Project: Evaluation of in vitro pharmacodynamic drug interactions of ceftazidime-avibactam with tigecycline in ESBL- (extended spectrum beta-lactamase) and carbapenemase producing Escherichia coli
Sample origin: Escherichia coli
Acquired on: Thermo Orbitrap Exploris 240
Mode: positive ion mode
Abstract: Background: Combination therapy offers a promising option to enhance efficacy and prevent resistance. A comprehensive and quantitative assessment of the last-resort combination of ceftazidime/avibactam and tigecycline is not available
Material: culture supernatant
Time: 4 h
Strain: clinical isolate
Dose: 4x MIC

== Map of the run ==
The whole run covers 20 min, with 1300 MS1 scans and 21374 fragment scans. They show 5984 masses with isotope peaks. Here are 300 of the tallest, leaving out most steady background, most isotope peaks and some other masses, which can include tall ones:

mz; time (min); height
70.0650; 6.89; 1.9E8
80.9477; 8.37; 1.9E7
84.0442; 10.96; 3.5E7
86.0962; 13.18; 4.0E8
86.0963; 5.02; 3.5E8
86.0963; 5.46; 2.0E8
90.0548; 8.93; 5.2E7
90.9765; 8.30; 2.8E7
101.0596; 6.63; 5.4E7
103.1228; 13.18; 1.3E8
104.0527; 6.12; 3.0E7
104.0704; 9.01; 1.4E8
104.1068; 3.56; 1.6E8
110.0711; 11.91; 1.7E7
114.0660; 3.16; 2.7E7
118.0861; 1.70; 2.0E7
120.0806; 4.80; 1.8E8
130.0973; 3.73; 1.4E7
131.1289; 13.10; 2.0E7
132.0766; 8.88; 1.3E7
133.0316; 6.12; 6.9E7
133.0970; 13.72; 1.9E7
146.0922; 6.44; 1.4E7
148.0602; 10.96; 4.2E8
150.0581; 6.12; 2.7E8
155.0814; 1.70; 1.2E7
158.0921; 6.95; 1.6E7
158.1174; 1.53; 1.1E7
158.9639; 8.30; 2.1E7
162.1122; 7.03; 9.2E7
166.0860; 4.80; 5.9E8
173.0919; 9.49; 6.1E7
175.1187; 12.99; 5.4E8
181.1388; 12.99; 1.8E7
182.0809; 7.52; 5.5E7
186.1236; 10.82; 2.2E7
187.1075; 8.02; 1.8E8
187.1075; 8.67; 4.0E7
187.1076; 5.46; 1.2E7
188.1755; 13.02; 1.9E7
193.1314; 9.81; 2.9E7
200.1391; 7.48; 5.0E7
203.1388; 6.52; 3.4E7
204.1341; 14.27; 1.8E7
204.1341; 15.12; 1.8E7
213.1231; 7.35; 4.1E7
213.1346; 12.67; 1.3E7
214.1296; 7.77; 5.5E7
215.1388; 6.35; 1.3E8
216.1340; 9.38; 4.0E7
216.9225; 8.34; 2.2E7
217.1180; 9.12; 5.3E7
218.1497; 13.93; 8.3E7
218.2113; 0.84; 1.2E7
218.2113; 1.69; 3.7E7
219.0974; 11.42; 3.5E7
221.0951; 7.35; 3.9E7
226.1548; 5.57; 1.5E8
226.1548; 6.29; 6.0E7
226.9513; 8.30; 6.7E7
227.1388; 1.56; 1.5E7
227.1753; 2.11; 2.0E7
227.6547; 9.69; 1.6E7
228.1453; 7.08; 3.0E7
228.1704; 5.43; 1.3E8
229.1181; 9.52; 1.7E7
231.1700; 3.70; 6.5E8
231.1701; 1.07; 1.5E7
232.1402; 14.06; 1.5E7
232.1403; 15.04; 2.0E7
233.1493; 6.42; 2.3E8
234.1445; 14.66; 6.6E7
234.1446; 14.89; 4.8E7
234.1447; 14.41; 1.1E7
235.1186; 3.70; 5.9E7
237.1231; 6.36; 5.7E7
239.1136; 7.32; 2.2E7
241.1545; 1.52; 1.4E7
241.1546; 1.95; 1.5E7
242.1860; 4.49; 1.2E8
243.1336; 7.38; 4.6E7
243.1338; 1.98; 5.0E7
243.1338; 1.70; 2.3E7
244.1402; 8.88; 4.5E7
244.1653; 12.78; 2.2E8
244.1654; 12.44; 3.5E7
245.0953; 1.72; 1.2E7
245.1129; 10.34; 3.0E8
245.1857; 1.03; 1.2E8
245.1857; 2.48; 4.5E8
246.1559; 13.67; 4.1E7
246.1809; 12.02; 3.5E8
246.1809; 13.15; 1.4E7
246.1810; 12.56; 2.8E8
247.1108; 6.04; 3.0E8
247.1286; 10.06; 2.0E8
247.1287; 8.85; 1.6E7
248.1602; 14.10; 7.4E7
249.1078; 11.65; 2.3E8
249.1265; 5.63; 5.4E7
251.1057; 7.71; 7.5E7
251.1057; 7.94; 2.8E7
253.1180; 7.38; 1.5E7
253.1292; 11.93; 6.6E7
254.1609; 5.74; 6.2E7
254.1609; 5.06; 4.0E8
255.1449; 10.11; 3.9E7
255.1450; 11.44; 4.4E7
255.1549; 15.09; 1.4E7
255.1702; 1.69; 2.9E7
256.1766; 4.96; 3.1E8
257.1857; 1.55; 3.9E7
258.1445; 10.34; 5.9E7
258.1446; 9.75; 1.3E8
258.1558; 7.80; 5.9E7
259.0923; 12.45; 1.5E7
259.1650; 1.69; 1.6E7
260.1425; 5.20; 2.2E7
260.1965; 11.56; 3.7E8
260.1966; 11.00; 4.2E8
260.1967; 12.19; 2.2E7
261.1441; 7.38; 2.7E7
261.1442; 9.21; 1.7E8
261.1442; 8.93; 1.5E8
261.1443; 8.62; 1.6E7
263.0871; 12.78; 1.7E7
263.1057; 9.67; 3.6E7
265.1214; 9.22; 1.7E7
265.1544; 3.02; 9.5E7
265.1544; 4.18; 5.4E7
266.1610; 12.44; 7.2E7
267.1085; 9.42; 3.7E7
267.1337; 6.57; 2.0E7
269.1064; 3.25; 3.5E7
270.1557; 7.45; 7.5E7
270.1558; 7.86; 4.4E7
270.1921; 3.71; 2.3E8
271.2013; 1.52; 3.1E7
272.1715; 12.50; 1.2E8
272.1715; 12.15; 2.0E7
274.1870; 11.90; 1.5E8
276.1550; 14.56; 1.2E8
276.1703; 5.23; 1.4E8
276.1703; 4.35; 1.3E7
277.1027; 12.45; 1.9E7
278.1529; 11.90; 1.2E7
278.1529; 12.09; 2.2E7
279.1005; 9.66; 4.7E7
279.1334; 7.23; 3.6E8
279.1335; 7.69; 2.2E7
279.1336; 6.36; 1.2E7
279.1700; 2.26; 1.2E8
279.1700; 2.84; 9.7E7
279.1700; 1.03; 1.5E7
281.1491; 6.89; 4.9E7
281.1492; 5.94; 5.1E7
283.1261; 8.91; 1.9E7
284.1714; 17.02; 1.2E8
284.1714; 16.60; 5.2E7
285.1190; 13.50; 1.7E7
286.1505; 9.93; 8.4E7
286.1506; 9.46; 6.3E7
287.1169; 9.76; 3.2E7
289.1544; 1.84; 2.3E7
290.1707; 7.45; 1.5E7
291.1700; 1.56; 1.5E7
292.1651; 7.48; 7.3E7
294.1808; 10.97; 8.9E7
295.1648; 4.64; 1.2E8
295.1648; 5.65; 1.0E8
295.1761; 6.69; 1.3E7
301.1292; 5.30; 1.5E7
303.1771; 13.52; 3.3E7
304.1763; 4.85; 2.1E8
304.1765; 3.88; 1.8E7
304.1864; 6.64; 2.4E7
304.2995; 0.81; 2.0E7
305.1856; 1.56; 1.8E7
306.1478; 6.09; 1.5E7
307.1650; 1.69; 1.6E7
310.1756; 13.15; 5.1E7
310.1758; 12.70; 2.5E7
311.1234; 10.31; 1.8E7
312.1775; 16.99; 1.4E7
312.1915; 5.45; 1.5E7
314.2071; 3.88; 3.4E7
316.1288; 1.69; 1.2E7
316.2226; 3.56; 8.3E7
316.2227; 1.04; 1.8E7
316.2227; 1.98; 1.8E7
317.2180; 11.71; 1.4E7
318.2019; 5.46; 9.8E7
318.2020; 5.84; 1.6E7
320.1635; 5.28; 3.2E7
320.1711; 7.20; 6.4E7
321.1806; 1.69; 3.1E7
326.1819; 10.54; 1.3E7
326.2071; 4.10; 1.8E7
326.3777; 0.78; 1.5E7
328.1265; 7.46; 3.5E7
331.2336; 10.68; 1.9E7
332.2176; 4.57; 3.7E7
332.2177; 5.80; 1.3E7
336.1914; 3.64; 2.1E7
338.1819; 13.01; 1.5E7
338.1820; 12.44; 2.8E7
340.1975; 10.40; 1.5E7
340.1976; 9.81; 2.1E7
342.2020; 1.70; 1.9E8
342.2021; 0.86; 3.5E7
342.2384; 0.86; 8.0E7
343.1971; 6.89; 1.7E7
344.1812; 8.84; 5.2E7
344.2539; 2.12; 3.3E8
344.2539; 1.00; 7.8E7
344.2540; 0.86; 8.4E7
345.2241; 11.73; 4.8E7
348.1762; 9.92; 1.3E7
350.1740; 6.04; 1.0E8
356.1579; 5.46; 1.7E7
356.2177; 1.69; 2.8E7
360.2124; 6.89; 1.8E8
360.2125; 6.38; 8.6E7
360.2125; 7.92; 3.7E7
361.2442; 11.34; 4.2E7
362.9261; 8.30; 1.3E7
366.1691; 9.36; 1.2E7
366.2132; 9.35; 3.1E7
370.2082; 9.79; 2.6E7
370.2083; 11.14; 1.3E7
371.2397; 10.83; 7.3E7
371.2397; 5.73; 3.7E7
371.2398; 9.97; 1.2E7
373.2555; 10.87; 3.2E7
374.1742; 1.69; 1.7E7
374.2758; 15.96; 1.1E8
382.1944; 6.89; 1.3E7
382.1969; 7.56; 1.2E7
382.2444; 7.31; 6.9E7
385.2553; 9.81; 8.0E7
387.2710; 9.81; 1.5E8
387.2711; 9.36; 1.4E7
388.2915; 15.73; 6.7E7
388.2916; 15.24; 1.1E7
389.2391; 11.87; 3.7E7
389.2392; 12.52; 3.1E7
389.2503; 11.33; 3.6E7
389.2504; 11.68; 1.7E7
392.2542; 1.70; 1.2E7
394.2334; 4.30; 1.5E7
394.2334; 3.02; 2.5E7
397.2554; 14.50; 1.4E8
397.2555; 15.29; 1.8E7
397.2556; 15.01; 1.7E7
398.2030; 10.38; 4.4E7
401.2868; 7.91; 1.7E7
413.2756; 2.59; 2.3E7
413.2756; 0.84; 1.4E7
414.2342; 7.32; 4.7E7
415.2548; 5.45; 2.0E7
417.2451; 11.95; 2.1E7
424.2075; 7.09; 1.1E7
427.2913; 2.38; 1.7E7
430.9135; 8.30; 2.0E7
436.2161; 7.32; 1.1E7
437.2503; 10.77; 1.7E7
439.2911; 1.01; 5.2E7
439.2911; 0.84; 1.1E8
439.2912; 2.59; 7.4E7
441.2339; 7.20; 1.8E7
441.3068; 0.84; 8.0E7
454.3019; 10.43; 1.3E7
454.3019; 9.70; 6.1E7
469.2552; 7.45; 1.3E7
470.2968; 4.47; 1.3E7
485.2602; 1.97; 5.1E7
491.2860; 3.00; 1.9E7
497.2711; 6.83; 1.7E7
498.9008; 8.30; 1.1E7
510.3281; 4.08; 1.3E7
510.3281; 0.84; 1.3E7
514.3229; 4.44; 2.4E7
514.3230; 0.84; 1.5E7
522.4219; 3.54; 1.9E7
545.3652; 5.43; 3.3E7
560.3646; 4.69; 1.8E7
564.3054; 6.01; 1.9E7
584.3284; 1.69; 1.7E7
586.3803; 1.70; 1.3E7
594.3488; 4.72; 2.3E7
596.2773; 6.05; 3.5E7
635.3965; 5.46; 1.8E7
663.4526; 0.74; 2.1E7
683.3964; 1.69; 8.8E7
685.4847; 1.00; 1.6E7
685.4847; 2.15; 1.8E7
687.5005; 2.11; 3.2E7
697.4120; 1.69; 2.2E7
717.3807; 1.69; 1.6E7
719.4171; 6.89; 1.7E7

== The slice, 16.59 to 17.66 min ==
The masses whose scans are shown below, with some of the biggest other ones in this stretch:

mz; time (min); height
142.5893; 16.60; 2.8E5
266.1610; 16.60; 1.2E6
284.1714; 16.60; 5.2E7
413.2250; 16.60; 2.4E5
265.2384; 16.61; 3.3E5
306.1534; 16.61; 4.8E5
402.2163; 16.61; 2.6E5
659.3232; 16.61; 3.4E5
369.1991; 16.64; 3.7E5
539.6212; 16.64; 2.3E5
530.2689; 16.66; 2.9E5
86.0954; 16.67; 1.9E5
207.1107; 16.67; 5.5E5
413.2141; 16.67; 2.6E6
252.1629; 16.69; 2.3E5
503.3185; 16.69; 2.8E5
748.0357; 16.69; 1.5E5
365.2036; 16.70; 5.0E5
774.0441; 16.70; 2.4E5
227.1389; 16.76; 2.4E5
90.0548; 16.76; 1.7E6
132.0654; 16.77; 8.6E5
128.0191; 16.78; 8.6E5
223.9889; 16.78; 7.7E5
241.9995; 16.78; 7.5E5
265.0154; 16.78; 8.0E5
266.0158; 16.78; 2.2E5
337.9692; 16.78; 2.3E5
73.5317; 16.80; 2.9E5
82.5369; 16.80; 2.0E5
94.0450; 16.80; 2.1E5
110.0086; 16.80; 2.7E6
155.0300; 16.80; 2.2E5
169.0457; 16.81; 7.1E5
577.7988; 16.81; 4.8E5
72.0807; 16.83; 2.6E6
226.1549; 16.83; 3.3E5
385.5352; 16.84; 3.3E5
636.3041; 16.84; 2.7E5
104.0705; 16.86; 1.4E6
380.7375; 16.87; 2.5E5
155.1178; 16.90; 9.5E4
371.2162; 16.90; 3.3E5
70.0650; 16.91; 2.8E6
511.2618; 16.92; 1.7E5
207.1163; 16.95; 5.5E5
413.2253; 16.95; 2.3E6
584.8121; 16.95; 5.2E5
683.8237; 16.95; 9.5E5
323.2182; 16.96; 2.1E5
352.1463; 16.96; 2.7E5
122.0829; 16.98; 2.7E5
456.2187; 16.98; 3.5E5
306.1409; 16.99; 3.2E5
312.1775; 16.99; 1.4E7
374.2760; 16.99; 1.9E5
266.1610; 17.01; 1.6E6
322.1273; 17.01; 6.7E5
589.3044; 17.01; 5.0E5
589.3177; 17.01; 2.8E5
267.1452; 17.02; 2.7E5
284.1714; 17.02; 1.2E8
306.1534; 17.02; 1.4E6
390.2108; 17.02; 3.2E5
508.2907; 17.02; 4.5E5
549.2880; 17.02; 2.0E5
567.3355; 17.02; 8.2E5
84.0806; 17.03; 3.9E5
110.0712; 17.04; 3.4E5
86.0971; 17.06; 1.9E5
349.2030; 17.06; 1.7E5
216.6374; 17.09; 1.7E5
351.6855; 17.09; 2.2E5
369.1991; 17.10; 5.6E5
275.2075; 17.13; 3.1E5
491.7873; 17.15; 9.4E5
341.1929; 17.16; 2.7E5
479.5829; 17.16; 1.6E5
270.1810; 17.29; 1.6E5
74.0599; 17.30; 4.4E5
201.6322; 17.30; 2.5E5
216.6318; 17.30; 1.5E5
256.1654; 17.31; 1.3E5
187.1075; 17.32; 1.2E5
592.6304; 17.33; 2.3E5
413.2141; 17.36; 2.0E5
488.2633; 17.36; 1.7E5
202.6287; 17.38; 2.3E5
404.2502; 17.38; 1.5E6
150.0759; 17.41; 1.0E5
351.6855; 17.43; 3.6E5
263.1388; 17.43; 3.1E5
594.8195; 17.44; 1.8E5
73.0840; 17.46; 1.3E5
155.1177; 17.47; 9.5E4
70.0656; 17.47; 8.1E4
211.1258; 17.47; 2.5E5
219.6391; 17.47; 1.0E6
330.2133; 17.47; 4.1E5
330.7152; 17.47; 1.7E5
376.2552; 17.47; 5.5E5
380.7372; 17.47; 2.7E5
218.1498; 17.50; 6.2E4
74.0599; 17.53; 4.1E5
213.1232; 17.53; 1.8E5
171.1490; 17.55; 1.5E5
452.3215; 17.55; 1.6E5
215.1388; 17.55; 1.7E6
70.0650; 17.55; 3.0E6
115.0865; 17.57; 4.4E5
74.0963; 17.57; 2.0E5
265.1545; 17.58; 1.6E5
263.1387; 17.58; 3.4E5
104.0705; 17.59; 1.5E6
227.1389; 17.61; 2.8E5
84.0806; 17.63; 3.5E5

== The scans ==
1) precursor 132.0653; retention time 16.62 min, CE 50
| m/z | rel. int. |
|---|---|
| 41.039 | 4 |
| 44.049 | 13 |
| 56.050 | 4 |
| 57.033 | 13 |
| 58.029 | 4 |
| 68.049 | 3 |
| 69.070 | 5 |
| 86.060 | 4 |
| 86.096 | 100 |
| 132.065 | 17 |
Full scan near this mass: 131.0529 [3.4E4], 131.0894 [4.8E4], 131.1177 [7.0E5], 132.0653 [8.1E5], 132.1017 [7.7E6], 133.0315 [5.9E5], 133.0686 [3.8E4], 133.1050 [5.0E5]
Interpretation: Composition C5H10NO3+; not identified further. Much of the strong signal is not assigned to this ion. The spectrum may be mixed.

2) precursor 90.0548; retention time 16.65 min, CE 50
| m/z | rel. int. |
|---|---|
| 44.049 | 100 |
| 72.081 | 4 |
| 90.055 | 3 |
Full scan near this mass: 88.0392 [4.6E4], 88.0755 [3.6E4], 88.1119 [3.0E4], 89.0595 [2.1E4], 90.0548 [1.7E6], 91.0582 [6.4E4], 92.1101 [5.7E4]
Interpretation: [M+H]+ of C3H7NO2; best candidate, uncertain: Alanine, CC(N)C(=O)O.
Fragment ions: 90.055 C3H8NO2+ precursor; 44.049 C2H6N+
Possible structures for C3H7NO2 [M+H]+ (probability): 51% Alanine, CC(N)C(=O)O; 13% Sarcosine, CNCC(=O)O; 36% not listed

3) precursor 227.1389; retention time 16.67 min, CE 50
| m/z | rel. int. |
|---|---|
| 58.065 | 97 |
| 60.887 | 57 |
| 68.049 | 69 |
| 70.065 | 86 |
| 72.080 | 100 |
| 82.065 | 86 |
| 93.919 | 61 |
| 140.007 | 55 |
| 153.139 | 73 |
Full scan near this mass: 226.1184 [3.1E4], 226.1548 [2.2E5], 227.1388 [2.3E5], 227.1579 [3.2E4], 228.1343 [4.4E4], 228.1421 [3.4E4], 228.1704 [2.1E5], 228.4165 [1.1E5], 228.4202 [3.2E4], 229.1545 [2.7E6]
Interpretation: Ion formula probably C11H19N2O3+.
Fragment ions: 153.139 C9H17N2+; 82.065 C5H8N+; 72.080 C4H10N+; 70.065 C4H8N+; 68.049 C4H6N+; 58.065 C3H8N+
Possible structures for C11H18N2O3 [M+H]+ (probability): 11% CN(C)C1(Cc2cc(CCO)on2)COC1; 89% not listed

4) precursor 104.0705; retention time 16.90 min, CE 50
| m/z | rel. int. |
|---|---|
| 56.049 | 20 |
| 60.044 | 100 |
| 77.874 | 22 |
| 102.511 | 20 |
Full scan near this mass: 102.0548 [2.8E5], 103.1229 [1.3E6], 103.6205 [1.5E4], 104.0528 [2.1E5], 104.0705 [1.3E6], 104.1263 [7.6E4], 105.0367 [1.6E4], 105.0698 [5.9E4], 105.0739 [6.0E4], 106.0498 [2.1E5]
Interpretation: Ion C4H10NO2+, likely [M+H]+ of C4H9NO2; structure open.
Fragment ions: 60.044 C2H6NO+; 56.049 C3H6N+
Possible structures (probability): 8% 3-aminocyclobutane-1,2-diol, NC1CC(O)C1O as [M+H]+; 4% CC(=O)C(C)=O as [M+NH4]+; 88% not listed

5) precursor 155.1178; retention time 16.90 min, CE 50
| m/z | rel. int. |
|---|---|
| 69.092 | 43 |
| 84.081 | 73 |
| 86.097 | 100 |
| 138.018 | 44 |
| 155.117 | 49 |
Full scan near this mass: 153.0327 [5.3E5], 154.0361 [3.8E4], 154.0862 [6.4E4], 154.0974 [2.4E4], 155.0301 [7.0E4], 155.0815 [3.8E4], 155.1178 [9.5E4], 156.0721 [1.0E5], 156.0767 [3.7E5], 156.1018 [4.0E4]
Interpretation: Ion C8H15N2O+, likely [M+H]+ of C8H14N2O; structure open. The spectrum may be mixed.
Fragment ions: 155.117 C8H15N2O+ precursor; 86.097 C5H12N+; 84.081 C5H10N+

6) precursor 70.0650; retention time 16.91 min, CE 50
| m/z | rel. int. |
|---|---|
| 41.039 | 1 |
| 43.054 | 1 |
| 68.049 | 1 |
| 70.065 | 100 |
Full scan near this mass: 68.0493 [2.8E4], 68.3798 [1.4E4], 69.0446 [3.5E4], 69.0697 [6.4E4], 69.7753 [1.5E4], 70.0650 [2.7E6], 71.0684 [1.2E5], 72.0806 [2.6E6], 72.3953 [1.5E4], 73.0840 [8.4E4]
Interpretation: Composition C4H8N+; not identified further.
Fragment ions: 70.065 C4H8N+ precursor; 43.054 C3H7+; 41.039 C3H5+

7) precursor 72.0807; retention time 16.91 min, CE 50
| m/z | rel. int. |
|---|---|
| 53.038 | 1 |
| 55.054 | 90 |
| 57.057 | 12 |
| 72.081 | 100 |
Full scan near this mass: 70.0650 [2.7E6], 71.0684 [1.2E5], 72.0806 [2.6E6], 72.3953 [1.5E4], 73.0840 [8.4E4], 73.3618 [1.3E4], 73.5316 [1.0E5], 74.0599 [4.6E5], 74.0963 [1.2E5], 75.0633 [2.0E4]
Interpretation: Composition C4H10N+; not identified further.
Fragment ions: 72.081 C4H10N+ precursor; 55.054 C4H7+

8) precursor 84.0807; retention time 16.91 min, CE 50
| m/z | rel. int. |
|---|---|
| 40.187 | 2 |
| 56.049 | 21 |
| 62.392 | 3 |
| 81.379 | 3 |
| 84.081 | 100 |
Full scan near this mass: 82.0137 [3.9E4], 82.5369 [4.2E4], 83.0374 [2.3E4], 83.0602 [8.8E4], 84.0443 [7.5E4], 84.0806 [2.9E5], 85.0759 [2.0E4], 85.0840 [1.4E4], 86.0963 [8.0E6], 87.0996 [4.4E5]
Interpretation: Composition C5H10N+; not identified further. This scan alone may not settle the call.
Fragment ions: 84.081 C5H10N+ precursor; 56.049 C3H6N+
Possible structures for C5H9N [M+H]+ (probability): 9% Pentanenitrile, CCCCC#N; 4% 2-Methylbutyronitrile, CCC(C)C#N; 87% not listed

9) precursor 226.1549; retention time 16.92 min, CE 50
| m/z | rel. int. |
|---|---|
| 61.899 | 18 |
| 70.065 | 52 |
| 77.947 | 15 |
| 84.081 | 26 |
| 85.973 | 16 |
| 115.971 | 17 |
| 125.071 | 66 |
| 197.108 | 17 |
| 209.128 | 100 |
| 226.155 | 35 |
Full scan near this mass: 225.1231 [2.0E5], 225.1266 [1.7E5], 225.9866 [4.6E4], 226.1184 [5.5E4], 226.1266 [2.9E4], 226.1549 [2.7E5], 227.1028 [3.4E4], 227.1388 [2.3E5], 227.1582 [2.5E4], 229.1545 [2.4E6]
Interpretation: Ion C11H20N3O2+, likely [M+H]+ of C11H19N3O2; structure open.
Fragment ions: 226.155 C11H20N3O2+ precursor; 209.128 C11H17N2O2+; 125.071 C6H9N2O+; 84.081 C5H10N+; 70.065 C4H8N+

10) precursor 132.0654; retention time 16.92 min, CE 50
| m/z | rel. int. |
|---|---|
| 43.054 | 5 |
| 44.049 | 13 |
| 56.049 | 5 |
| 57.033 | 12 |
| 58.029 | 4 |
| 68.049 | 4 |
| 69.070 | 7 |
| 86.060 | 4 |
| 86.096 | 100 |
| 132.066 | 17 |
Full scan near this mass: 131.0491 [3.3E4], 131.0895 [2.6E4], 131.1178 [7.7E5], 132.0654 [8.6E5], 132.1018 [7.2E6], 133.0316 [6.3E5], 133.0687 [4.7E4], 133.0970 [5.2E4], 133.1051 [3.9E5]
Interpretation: Composition C5H10NO3+; not identified further. Much of the strong signal is not assigned to this ion. The spectrum may be mixed.

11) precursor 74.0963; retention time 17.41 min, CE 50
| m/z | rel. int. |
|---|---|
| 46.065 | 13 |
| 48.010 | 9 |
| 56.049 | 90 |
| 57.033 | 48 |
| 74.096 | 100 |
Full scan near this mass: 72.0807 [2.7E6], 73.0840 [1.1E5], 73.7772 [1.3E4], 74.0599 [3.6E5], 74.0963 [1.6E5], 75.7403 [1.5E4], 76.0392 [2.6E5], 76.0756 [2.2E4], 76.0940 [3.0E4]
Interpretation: Ion formula probably C4H12N+. The spectrum may be mixed.

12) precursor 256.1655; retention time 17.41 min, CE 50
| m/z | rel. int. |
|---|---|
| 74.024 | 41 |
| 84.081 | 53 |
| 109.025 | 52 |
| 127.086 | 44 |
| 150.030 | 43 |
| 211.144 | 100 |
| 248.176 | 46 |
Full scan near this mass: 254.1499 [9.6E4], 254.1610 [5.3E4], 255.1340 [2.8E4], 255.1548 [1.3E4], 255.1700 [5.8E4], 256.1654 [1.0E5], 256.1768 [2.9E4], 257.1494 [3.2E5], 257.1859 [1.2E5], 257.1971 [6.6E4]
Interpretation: Composition C12H22N3O3+; not identified further. This scan alone may not settle the call.
Fragment ions: 211.144 C11H19N2O2+; 127.086 C6H11N2O+; 84.081 C5H10N+; 74.024 C2H4NO2+

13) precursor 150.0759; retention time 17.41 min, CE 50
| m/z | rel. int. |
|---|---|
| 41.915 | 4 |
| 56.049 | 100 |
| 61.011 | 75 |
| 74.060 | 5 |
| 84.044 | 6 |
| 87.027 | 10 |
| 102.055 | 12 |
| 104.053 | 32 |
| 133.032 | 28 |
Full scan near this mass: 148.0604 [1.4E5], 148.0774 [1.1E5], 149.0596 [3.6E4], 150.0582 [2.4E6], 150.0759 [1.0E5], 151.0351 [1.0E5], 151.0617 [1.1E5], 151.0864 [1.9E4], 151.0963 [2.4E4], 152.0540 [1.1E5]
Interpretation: Ion C5H12NO4+, likely [M+H]+ of C5H11NO4; structure open. Much of the strong signal is not assigned to this ion. The spectrum may be mixed.

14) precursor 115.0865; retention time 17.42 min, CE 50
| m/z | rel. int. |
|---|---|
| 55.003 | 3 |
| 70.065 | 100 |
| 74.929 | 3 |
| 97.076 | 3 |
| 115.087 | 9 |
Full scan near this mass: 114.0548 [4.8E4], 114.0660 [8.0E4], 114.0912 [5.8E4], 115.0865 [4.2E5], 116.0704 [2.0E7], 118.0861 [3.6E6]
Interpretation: Composition C5H11N2O+; not identified further. Likely class: Carboxylic acids and derivatives.
Fragment ions: 115.087 C5H11N2O+ precursor; 70.065 C4H8N+

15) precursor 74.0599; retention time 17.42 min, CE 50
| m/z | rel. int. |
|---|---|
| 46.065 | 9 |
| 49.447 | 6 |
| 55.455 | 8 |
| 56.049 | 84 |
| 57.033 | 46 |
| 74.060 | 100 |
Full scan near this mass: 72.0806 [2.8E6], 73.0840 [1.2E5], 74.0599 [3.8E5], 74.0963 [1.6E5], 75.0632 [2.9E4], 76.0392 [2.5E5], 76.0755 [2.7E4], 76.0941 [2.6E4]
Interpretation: Ion C3H8NO+, likely [M+H]+ of C3H7NO; structure open.
Fragment ions: 74.060 C3H8NO+ precursor; 57.033 C3H5O+; 56.049 C3H6N+; 46.065 C2H8N+
Possible structures for C3H7NO [M+H]+ (probability): 39% Aminoacetone, CC(=O)CN; 9% Propanamide, CCC(N)=O; 3% 2-aminoprop-2-en-1-ol, C=C(N)CO; 49% not listed

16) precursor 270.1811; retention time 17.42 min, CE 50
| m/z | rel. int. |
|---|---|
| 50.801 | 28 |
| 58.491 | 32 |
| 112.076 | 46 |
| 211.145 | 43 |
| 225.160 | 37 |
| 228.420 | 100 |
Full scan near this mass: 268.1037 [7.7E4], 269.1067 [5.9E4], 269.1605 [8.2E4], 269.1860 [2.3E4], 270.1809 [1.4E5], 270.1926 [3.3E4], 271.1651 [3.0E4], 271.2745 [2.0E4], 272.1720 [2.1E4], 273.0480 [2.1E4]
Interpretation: Ion formula probably C13H24N3O3+. Much of the strong signal is not assigned to this ion.

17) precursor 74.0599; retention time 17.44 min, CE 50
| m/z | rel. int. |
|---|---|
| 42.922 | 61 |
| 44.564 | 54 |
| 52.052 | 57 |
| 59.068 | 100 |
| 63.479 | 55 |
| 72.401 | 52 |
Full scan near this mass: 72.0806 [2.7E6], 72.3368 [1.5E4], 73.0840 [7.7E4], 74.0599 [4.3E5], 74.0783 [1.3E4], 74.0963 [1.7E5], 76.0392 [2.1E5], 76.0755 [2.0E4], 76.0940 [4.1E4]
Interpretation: Ion formula probably C3H8NO+. Much of the strong signal is not assigned to this ion.

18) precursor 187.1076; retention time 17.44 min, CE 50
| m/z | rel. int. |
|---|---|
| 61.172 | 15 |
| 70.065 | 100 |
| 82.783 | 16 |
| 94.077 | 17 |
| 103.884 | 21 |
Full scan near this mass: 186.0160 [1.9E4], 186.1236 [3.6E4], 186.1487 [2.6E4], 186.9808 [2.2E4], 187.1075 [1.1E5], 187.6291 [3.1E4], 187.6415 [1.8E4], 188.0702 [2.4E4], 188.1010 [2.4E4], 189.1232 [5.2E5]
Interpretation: Ion C8H15N2O3+, likely [M+H]+ of C8H14N2O3; structure open. Likely class: Carboxylic acids and derivatives.
Fragment ions: 70.065 C4H8N+
Possible structures for C8H14N2O3 [M+H]+ (probability): 35% Alanyl-proline, CC(N)C(=O)N1CCCC1C(=O)O; 5% Methyl prolylglycinate, COC(=O)CNC(=O)C1CCCN1; 60% not listed

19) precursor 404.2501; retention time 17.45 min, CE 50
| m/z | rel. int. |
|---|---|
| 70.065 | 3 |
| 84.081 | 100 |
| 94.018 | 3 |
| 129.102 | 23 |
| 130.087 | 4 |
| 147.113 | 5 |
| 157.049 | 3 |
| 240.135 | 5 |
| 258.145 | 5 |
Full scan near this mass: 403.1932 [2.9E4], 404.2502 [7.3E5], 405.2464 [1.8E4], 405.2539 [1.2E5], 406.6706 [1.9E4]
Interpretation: [M+H]+ of C17H33N5O6; a weak lead is lysylglutamyllysine, NCCCCC(N)C(=O)NC(CCC(=O)O)C(=O)NC(CCCCN)C(=O)O or something close to it. Likely class: Polypeptides.
Fragment ions: 258.145 C11H20N3O4+; 240.135 C11H18N3O3+; 147.113 C6H15N2O2+; 129.102 C6H13N2O+; 84.081 C5H10N+

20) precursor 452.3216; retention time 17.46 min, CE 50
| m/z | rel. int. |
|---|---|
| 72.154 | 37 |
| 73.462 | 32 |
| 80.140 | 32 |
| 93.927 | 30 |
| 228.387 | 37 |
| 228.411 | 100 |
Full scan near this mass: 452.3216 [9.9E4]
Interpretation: Ion formula probably C22H46NO8+. This scan alone may not settle the call. Much of the strong signal is not assigned to this ion.

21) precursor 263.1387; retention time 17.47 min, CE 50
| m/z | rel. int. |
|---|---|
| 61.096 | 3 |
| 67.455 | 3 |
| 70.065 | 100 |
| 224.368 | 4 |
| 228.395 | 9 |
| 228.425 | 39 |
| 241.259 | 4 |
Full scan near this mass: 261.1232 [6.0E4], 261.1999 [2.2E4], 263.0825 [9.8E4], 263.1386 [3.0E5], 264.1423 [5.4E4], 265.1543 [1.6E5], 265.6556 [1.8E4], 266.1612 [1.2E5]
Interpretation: Ion C14H19N2O3+, likely [M+H]+ of C14H18N2O3; structure open. This scan alone may not settle the call.
Fragment ions: 70.065 C4H8N+
Possible structures for C14H18N2O3 [M+H]+ (probability): 29% Prolylyphenylalanine, O=C(O)C(Cc1ccccc1)NC(=O)C1CCCN1; 71% not listed

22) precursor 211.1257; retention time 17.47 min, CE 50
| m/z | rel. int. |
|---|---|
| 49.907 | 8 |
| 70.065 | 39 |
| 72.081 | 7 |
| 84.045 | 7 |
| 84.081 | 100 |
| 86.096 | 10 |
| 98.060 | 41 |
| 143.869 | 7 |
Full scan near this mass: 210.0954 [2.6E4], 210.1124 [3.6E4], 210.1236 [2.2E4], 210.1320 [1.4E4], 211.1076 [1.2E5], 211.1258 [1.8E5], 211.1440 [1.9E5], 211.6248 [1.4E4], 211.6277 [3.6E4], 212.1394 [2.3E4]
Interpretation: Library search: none. Formula: undetermined. Low-mass fragments fit 86.096 C5H12N+, 84.081 C5H10N+, 72.081 C4H10N+, 70.065 C4H8N+. The spectrum may be mixed.

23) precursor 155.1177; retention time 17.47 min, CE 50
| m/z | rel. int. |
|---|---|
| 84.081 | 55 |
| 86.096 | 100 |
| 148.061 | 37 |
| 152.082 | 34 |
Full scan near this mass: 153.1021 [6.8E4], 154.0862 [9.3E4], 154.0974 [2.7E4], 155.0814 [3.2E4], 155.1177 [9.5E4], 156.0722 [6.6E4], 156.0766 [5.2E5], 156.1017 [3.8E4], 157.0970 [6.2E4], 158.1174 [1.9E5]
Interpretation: Ion C8H15N2O+, likely [M+H]+ of C8H14N2O; structure open.
Fragment ions: 86.096 C5H12N+; 84.081 C5H10N+

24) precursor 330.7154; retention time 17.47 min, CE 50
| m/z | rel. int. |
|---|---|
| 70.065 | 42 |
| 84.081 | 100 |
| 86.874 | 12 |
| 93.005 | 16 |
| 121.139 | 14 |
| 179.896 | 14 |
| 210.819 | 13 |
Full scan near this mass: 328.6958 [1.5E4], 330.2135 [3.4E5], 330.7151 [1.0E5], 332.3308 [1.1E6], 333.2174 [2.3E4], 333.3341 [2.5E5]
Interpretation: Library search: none. Formula: undetermined. Low-mass fragments fit 84.081 C5H10N+, 70.065 C4H8N+.

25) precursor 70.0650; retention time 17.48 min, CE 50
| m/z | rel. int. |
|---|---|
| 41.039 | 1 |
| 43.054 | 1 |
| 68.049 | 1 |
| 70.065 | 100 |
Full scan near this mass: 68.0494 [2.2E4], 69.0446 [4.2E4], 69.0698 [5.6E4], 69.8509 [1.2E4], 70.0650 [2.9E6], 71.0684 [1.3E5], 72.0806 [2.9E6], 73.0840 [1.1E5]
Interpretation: Composition C4H8N+; not identified further.
Fragment ions: 70.065 C4H8N+ precursor; 43.054 C3H7+; 41.039 C3H5+

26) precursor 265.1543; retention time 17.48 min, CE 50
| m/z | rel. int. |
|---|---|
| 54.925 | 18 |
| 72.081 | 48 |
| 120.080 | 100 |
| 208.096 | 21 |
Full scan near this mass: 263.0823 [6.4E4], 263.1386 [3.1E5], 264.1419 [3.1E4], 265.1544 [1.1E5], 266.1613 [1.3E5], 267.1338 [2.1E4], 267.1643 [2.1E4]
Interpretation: Likely Valylphenylalanine, CC(C)C(N)C(=O)NC(Cc1ccccc1)C(=O)O or a close isomer (C14H20N2O3, [M+H]+). Likely class: Carboxylic acids and derivatives.
Fragment ions: 208.096 C11H14NO3+; 120.080 C8H10N+; 72.081 C4H10N+
Possible structures for C14H20N2O3 [M+H]+ (probability): 27% Valylphenylalanine, CC(C)C(N)C(=O)NC(Cc1ccccc1)C(=O)O; 9% Phenylalanylvaline, CC(C)C(NC(=O)C(N)Cc1ccccc1)C(=O)O; 64% not listed

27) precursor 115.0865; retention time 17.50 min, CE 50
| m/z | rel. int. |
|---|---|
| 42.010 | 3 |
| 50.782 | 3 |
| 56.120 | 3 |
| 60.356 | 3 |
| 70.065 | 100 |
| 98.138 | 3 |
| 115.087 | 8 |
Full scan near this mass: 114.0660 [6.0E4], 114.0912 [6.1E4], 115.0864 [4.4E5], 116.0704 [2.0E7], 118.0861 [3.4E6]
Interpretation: Composition C5H11N2O+; not identified further. This scan alone may not settle the call.
Fragment ions: 115.087 C5H11N2O+ precursor; 70.065 C4H8N+

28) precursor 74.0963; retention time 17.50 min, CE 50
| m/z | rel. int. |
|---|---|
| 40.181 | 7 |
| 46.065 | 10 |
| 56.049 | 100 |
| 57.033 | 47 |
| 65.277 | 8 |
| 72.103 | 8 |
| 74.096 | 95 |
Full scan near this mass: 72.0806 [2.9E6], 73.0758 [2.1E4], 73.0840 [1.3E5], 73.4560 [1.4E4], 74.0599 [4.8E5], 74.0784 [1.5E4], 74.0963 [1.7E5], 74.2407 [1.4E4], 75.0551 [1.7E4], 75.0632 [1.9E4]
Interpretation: Ion formula probably C4H12N+. The spectrum may be mixed.

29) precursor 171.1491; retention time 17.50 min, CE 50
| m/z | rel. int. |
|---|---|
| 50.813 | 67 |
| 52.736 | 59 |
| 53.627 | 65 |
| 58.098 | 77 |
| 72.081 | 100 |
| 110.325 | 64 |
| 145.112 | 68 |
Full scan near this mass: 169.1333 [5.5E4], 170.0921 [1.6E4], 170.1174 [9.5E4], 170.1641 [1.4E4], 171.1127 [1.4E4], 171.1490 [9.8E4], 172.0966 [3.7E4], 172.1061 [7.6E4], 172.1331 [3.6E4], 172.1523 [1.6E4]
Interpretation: Composition C9H19N2O+; not identified further. This scan alone may not settle the call. Much of the strong signal is not assigned to this ion.

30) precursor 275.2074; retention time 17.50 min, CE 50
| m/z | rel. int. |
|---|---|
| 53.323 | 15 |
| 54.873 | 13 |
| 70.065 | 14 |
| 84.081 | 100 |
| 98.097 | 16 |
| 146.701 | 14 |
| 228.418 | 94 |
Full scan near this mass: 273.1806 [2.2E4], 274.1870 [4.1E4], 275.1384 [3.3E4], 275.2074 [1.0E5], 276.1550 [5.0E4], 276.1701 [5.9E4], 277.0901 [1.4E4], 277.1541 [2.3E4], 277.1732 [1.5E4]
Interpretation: Ion C12H27N4O3+, likely [M+H]+ of C12H26N4O3; structure open. Much of the strong signal is not assigned to this ion.

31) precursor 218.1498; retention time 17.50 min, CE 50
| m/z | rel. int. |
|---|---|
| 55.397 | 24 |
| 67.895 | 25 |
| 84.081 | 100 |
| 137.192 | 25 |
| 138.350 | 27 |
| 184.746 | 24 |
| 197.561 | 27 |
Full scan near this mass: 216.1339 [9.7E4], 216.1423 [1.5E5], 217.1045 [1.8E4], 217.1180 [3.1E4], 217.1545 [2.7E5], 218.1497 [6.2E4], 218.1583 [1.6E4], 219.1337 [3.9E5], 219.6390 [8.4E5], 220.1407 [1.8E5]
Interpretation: Ion formula probably C9H20N3O3+. This scan alone may not settle the call. Much of the strong signal is not assigned to this ion.

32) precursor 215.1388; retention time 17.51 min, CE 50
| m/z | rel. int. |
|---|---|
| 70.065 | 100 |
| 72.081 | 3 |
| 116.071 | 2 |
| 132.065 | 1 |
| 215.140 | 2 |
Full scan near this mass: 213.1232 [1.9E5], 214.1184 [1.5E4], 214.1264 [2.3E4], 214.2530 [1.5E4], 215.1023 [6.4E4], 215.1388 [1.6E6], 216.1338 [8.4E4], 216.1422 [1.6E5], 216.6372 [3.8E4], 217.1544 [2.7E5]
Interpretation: Likely H-Pro-Val-OH, CC(C)C(NC(=O)C1CCCN1)C(=O)O or a close isomer (C10H18N2O3, [M+H]+). Likely class: Carboxylic acids and derivatives.
Fragment ions: 215.140 C10H19N2O3+ precursor; 70.065 C4H8N+

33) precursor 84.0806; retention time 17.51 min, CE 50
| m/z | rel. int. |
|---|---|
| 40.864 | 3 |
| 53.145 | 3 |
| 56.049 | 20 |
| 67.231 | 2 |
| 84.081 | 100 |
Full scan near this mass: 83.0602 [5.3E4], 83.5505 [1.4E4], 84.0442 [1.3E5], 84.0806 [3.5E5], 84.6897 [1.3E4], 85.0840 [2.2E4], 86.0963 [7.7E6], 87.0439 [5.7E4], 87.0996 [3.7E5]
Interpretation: Ion C5H10N+, likely [M+H]+ of C5H9N; structure open. This scan alone may not settle the call.
Fragment ions: 84.081 C5H10N+ precursor; 56.049 C3H6N+
Possible structures for C5H9N [M+H]+ (probability): 14% Pentanenitrile, CCCCC#N; 4% 2-Methylbutyronitrile, CCC(C)C#N; 82% not listed

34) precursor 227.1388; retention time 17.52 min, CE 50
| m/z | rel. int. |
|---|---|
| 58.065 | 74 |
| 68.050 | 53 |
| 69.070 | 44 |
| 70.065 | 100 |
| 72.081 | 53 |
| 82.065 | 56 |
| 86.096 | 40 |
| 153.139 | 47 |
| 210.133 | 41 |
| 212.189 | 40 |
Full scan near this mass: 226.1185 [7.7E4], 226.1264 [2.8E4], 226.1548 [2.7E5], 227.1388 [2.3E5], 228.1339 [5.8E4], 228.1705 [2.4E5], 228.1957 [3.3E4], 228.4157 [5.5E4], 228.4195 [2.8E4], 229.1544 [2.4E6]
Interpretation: Ion C11H19N2O3+, likely [M+H]+ of C11H18N2O3; structure open. Likely class: Carboxylic acids and derivatives. This scan alone may not settle the call.
Fragment ions: 153.139 C9H17N2+; 86.096 C5H12N+; 82.065 C5H8N+; 72.081 C4H10N+; 70.065 C4H8N+; 69.070 C5H9+; 68.050 C4H6N+; 58.065 C3H8N+
Possible structures for C11H18N2O3 [M+H]+ (probability): 10% cyclo(L-Leu-L-4-Hyp), CC(C)CC1NC(=O)C2CC(O)CN2C1=O; 9% CC(C)CC1NC(=O)C2C(O)CCN2C1=O; 7% CCC(C)C1NC(=O)C2C(O)CCN2C1=O; 4% CCC(C)C1NC(=O)C2CCC(O)N2C1=O; 4% Staphyloamide A, CCC(C)C1NC(=O)C2(O)CCCN2C1=O; 66% not listed

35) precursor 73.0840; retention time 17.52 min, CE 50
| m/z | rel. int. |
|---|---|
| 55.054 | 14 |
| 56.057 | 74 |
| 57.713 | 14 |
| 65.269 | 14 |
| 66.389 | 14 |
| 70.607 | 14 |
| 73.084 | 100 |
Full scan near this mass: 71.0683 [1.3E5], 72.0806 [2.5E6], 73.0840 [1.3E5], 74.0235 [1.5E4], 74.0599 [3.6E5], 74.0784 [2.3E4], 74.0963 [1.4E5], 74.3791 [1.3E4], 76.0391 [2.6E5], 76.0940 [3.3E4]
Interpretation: Composition C4H10N+; not identified further. The selected precursor is its M+1 isotope peak.

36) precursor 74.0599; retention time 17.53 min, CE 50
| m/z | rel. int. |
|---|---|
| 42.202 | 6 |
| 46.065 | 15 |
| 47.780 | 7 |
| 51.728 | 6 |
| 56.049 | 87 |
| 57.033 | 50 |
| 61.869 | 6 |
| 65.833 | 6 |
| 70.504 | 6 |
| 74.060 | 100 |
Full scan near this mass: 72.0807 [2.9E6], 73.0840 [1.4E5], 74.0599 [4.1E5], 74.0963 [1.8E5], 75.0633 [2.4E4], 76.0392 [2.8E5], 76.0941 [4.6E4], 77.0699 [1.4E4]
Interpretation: Ion C3H8NO+, likely [M+H]+ of C3H7NO; structure open.
Fragment ions: 74.060 C3H8NO+ precursor; 57.033 C3H5O+; 56.049 C3H6N+; 46.065 C2H8N+
Possible structures for C3H7NO [M+H]+ (probability): 39% Aminoacetone, CC(=O)CN; 9% Propanamide, CCC(N)=O; 3% 2-aminoprop-2-en-1-ol, C=C(N)CO; 49% not listed

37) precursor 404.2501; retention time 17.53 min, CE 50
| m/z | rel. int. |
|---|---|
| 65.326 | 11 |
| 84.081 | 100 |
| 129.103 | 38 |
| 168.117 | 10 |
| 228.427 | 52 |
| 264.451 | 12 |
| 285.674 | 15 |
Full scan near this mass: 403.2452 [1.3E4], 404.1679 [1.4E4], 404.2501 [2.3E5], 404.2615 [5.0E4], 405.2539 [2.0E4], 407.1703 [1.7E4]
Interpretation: [M+H]+ of C17H33N5O6; a weak lead is lysylglutamyllysine, NCCCCC(N)C(=O)NC(CCC(=O)O)C(=O)NC(CCCCN)C(=O)O or something close to it. Likely class: Polypeptides. This scan alone may not settle the call.
Fragment ions: 129.103 C6H13N2O+; 84.081 C5H10N+

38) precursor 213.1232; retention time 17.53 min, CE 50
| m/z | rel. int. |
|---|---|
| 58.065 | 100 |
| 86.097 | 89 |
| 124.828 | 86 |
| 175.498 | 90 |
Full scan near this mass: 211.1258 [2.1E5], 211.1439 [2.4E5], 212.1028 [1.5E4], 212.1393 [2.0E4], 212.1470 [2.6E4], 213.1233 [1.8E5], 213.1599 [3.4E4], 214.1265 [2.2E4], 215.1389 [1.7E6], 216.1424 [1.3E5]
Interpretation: Ion formula probably C10H17N2O3+.
Fragment ions: 86.097 C5H12N+; 58.065 C3H8N+

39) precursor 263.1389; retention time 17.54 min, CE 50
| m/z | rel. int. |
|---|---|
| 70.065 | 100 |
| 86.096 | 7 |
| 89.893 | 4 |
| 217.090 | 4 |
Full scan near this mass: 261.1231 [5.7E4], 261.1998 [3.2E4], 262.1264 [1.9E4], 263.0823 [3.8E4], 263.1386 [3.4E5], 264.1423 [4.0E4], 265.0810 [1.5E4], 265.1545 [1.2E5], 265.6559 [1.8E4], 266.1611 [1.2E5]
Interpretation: Ion formula probably C14H19N2O3+.
Fragment ions: 86.096 C5H12N+; 70.065 C4H8N+
Possible structures for C14H18N2O3 [M+H]+ (probability): 29% Prolylyphenylalanine, O=C(O)C(Cc1ccccc1)NC(=O)C1CCCN1; 71% not listed

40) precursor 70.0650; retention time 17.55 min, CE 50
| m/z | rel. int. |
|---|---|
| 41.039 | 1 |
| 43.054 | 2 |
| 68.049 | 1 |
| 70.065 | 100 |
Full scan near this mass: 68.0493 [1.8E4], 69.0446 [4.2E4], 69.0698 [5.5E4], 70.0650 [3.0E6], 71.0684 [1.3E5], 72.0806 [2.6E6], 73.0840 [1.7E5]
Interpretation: Composition C4H8N+; not identified further.
Fragment ions: 70.065 C4H8N+ precursor; 43.054 C3H7+; 41.039 C3H5+

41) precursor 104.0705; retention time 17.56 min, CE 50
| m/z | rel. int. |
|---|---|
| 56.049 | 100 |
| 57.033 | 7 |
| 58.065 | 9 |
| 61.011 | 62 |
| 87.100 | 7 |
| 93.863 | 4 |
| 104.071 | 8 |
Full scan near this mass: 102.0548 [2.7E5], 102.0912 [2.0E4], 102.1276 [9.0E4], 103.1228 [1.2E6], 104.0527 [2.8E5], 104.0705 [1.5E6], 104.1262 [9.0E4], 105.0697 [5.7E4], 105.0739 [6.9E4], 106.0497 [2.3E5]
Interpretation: Ion C4H10NO2+, likely [M+H]+ of C4H9NO2; structure open.
Fragment ions: 104.071 C4H10NO2+ precursor; 58.065 C3H8N+; 57.033 C3H5O+; 56.049 C3H6N+
Possible structures for C4H9NO2 [M+H]+ (probability): 11% (3-aminooxetan-3-yl)methanol, NC1(CO)COC1; 89% not listed

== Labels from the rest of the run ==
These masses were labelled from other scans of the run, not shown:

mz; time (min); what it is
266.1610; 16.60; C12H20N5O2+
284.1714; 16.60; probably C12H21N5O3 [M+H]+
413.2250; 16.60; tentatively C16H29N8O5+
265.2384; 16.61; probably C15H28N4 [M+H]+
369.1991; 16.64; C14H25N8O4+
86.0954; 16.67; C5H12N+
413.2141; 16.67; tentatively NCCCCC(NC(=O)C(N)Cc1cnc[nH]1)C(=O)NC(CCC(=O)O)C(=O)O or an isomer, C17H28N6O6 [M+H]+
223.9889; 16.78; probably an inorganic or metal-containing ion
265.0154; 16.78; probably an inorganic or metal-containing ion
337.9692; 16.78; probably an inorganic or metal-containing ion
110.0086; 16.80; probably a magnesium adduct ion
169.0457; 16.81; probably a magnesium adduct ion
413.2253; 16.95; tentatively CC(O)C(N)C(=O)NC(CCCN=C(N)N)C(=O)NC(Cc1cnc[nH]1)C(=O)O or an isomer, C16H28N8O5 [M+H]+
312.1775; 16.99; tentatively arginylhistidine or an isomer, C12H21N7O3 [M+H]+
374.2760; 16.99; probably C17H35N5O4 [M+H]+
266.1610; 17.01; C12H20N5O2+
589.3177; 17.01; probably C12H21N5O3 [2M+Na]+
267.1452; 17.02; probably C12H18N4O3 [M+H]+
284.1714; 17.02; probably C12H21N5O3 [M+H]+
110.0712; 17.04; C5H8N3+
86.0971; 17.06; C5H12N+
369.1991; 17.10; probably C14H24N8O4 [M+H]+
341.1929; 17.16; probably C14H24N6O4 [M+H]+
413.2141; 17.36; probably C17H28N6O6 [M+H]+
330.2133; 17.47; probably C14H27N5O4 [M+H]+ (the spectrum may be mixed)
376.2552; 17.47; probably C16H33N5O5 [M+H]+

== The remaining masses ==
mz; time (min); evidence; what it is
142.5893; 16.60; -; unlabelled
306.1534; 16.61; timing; probably [M+Na]+ of the molecule that gives 284.1714 (C12H21N5O3)
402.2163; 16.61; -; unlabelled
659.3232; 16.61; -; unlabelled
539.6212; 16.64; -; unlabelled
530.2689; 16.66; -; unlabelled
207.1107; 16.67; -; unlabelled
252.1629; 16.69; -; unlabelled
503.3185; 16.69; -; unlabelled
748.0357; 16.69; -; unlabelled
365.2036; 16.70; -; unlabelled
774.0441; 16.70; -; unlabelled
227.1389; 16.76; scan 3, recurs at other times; tentatively C11H19N2O3+ (perhaps background, or a peak's tail)
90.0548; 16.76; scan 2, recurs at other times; tentatively Alanine, C3H7NO2 [M+H]+ (perhaps background, or a peak's tail)
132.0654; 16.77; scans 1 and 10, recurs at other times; probably C5H10NO3+ (the spectrum may be mixed) (perhaps background, or a peak's tail)
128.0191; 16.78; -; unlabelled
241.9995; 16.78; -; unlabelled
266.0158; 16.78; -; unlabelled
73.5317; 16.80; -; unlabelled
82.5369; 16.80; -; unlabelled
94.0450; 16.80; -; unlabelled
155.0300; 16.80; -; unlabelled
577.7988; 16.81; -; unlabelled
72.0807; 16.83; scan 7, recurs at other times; C4H10N+ (perhaps background, or a peak's tail)
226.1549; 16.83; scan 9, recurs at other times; probably C11H19N3O2 [M+H]+ (perhaps background, or a peak's tail)
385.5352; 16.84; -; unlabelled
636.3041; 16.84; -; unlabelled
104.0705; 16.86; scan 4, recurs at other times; probably C4H9NO2 [M+H]+ (perhaps background, or a peak's tail)
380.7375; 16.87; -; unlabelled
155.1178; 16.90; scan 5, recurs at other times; probably C8H14N2O [M+H]+ (the spectrum may be mixed) (perhaps background, or a peak's tail)
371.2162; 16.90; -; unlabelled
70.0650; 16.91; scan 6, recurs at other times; C4H8N+ (perhaps background, or a peak's tail)
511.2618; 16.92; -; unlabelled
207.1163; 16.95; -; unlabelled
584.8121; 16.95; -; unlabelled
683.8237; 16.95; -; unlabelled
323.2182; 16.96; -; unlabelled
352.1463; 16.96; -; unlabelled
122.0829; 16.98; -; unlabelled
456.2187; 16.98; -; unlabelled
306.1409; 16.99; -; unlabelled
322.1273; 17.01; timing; probably [M+K]+ of the molecule that gives 284.1714 (C12H21N5O3)
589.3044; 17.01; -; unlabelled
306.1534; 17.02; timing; probably [M+Na]+ of the molecule that gives 284.1714 (C12H21N5O3)
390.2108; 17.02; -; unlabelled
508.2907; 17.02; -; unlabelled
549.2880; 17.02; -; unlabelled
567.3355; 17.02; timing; probably [2M+H]+ of the molecule that gives 589.3177 (C12H21N5O3)
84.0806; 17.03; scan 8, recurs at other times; probably C5H10N+ (perhaps background, or a peak's tail)
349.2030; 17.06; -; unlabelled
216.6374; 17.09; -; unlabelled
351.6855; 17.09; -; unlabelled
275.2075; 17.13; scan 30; probably C12H26N4O3 [M+H]+ (the spectrum may be mixed)
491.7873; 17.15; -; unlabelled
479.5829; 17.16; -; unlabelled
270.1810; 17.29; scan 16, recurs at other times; tentatively C13H24N3O3+ (the spectrum may be mixed) (perhaps background, or a peak's tail)
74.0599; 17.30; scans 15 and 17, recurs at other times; probably C3H7NO [M+H]+ (perhaps background, or a peak's tail)
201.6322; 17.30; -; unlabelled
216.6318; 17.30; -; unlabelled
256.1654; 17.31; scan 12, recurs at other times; probably C12H22N3O3+ (perhaps background, or a peak's tail)
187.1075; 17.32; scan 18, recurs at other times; probably C8H14N2O3 [M+H]+ (perhaps background, or a peak's tail)
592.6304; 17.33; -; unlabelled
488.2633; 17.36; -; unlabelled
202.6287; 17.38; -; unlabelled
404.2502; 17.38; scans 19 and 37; tentatively lysylglutamyllysine or an isomer, C17H33N5O6 [M+H]+
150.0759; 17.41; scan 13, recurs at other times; probably C5H11NO4 [M+H]+ (the spectrum may be mixed) (perhaps background, or a peak's tail)
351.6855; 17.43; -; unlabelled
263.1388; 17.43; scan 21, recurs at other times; probably C14H18N2O3 [M+H]+ (perhaps background, or a peak's tail)
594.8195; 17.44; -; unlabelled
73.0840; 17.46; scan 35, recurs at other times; perhaps an isotope peak of C4H10N+ (perhaps background, or a peak's tail)
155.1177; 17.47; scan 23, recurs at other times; probably C8H14N2O [M+H]+ (perhaps background, or a peak's tail)
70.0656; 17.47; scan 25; C4H8N+
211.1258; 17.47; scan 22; unlabelled
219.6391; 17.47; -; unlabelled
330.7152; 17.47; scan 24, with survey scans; probably an isotope peak of 330.2133
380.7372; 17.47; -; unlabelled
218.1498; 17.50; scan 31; tentatively C9H20N3O3+ (the spectrum may be mixed)
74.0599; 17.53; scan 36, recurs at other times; probably C3H7NO [M+H]+ (perhaps background, or a peak's tail)
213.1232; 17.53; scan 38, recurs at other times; tentatively C10H17N2O3+ (perhaps background, or a peak's tail)
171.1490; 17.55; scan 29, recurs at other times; probably C9H19N2O+ (the spectrum may be mixed) (perhaps background, or a peak's tail)
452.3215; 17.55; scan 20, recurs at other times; tentatively C22H46NO8+ (the spectrum may be mixed) (perhaps background, or a peak's tail)
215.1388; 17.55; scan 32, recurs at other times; likely H-Pro-Val-OH or an isomer, C10H18N2O3 [M+H]+ (perhaps background, or a peak's tail)
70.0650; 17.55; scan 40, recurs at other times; C4H8N+ (perhaps background, or a peak's tail)
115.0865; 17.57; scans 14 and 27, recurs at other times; C5H11N2O+ (perhaps background, or a peak's tail)
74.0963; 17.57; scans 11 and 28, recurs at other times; tentatively C4H12N+ (the spectrum may be mixed) (perhaps background, or a peak's tail)
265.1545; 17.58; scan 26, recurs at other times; likely Valylphenylalanine or an isomer, C14H20N2O3 [M+H]+ (perhaps background, or a peak's tail)
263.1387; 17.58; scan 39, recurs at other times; tentatively C14H19N2O3+ (perhaps background, or a peak's tail)
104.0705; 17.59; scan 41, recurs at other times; probably C4H9NO2 [M+H]+ (perhaps background, or a peak's tail)
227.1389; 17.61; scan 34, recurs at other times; probably C11H18N2O3 [M+H]+ (perhaps background, or a peak's tail)
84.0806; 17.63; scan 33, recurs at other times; probably C5H9N [M+H]+ (perhaps background, or a peak's tail)

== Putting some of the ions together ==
- At 16.60 min, 2 masses probably come from one molecule, C12H21N5O3: 284.1714 [M+H]+ and 306.1534 [M+Na]+.
- At 17.01 min, 2 masses probably come from one molecule, C12H21N5O3: 589.3177 [2M+Na]+ and 567.3355 [2M+H]+.
- At 17.02 min, 3 masses probably come from one molecule, C12H21N5O3: 284.1714 [M+H]+, 306.1534 [M+Na]+ and 322.1273 [M+K]+.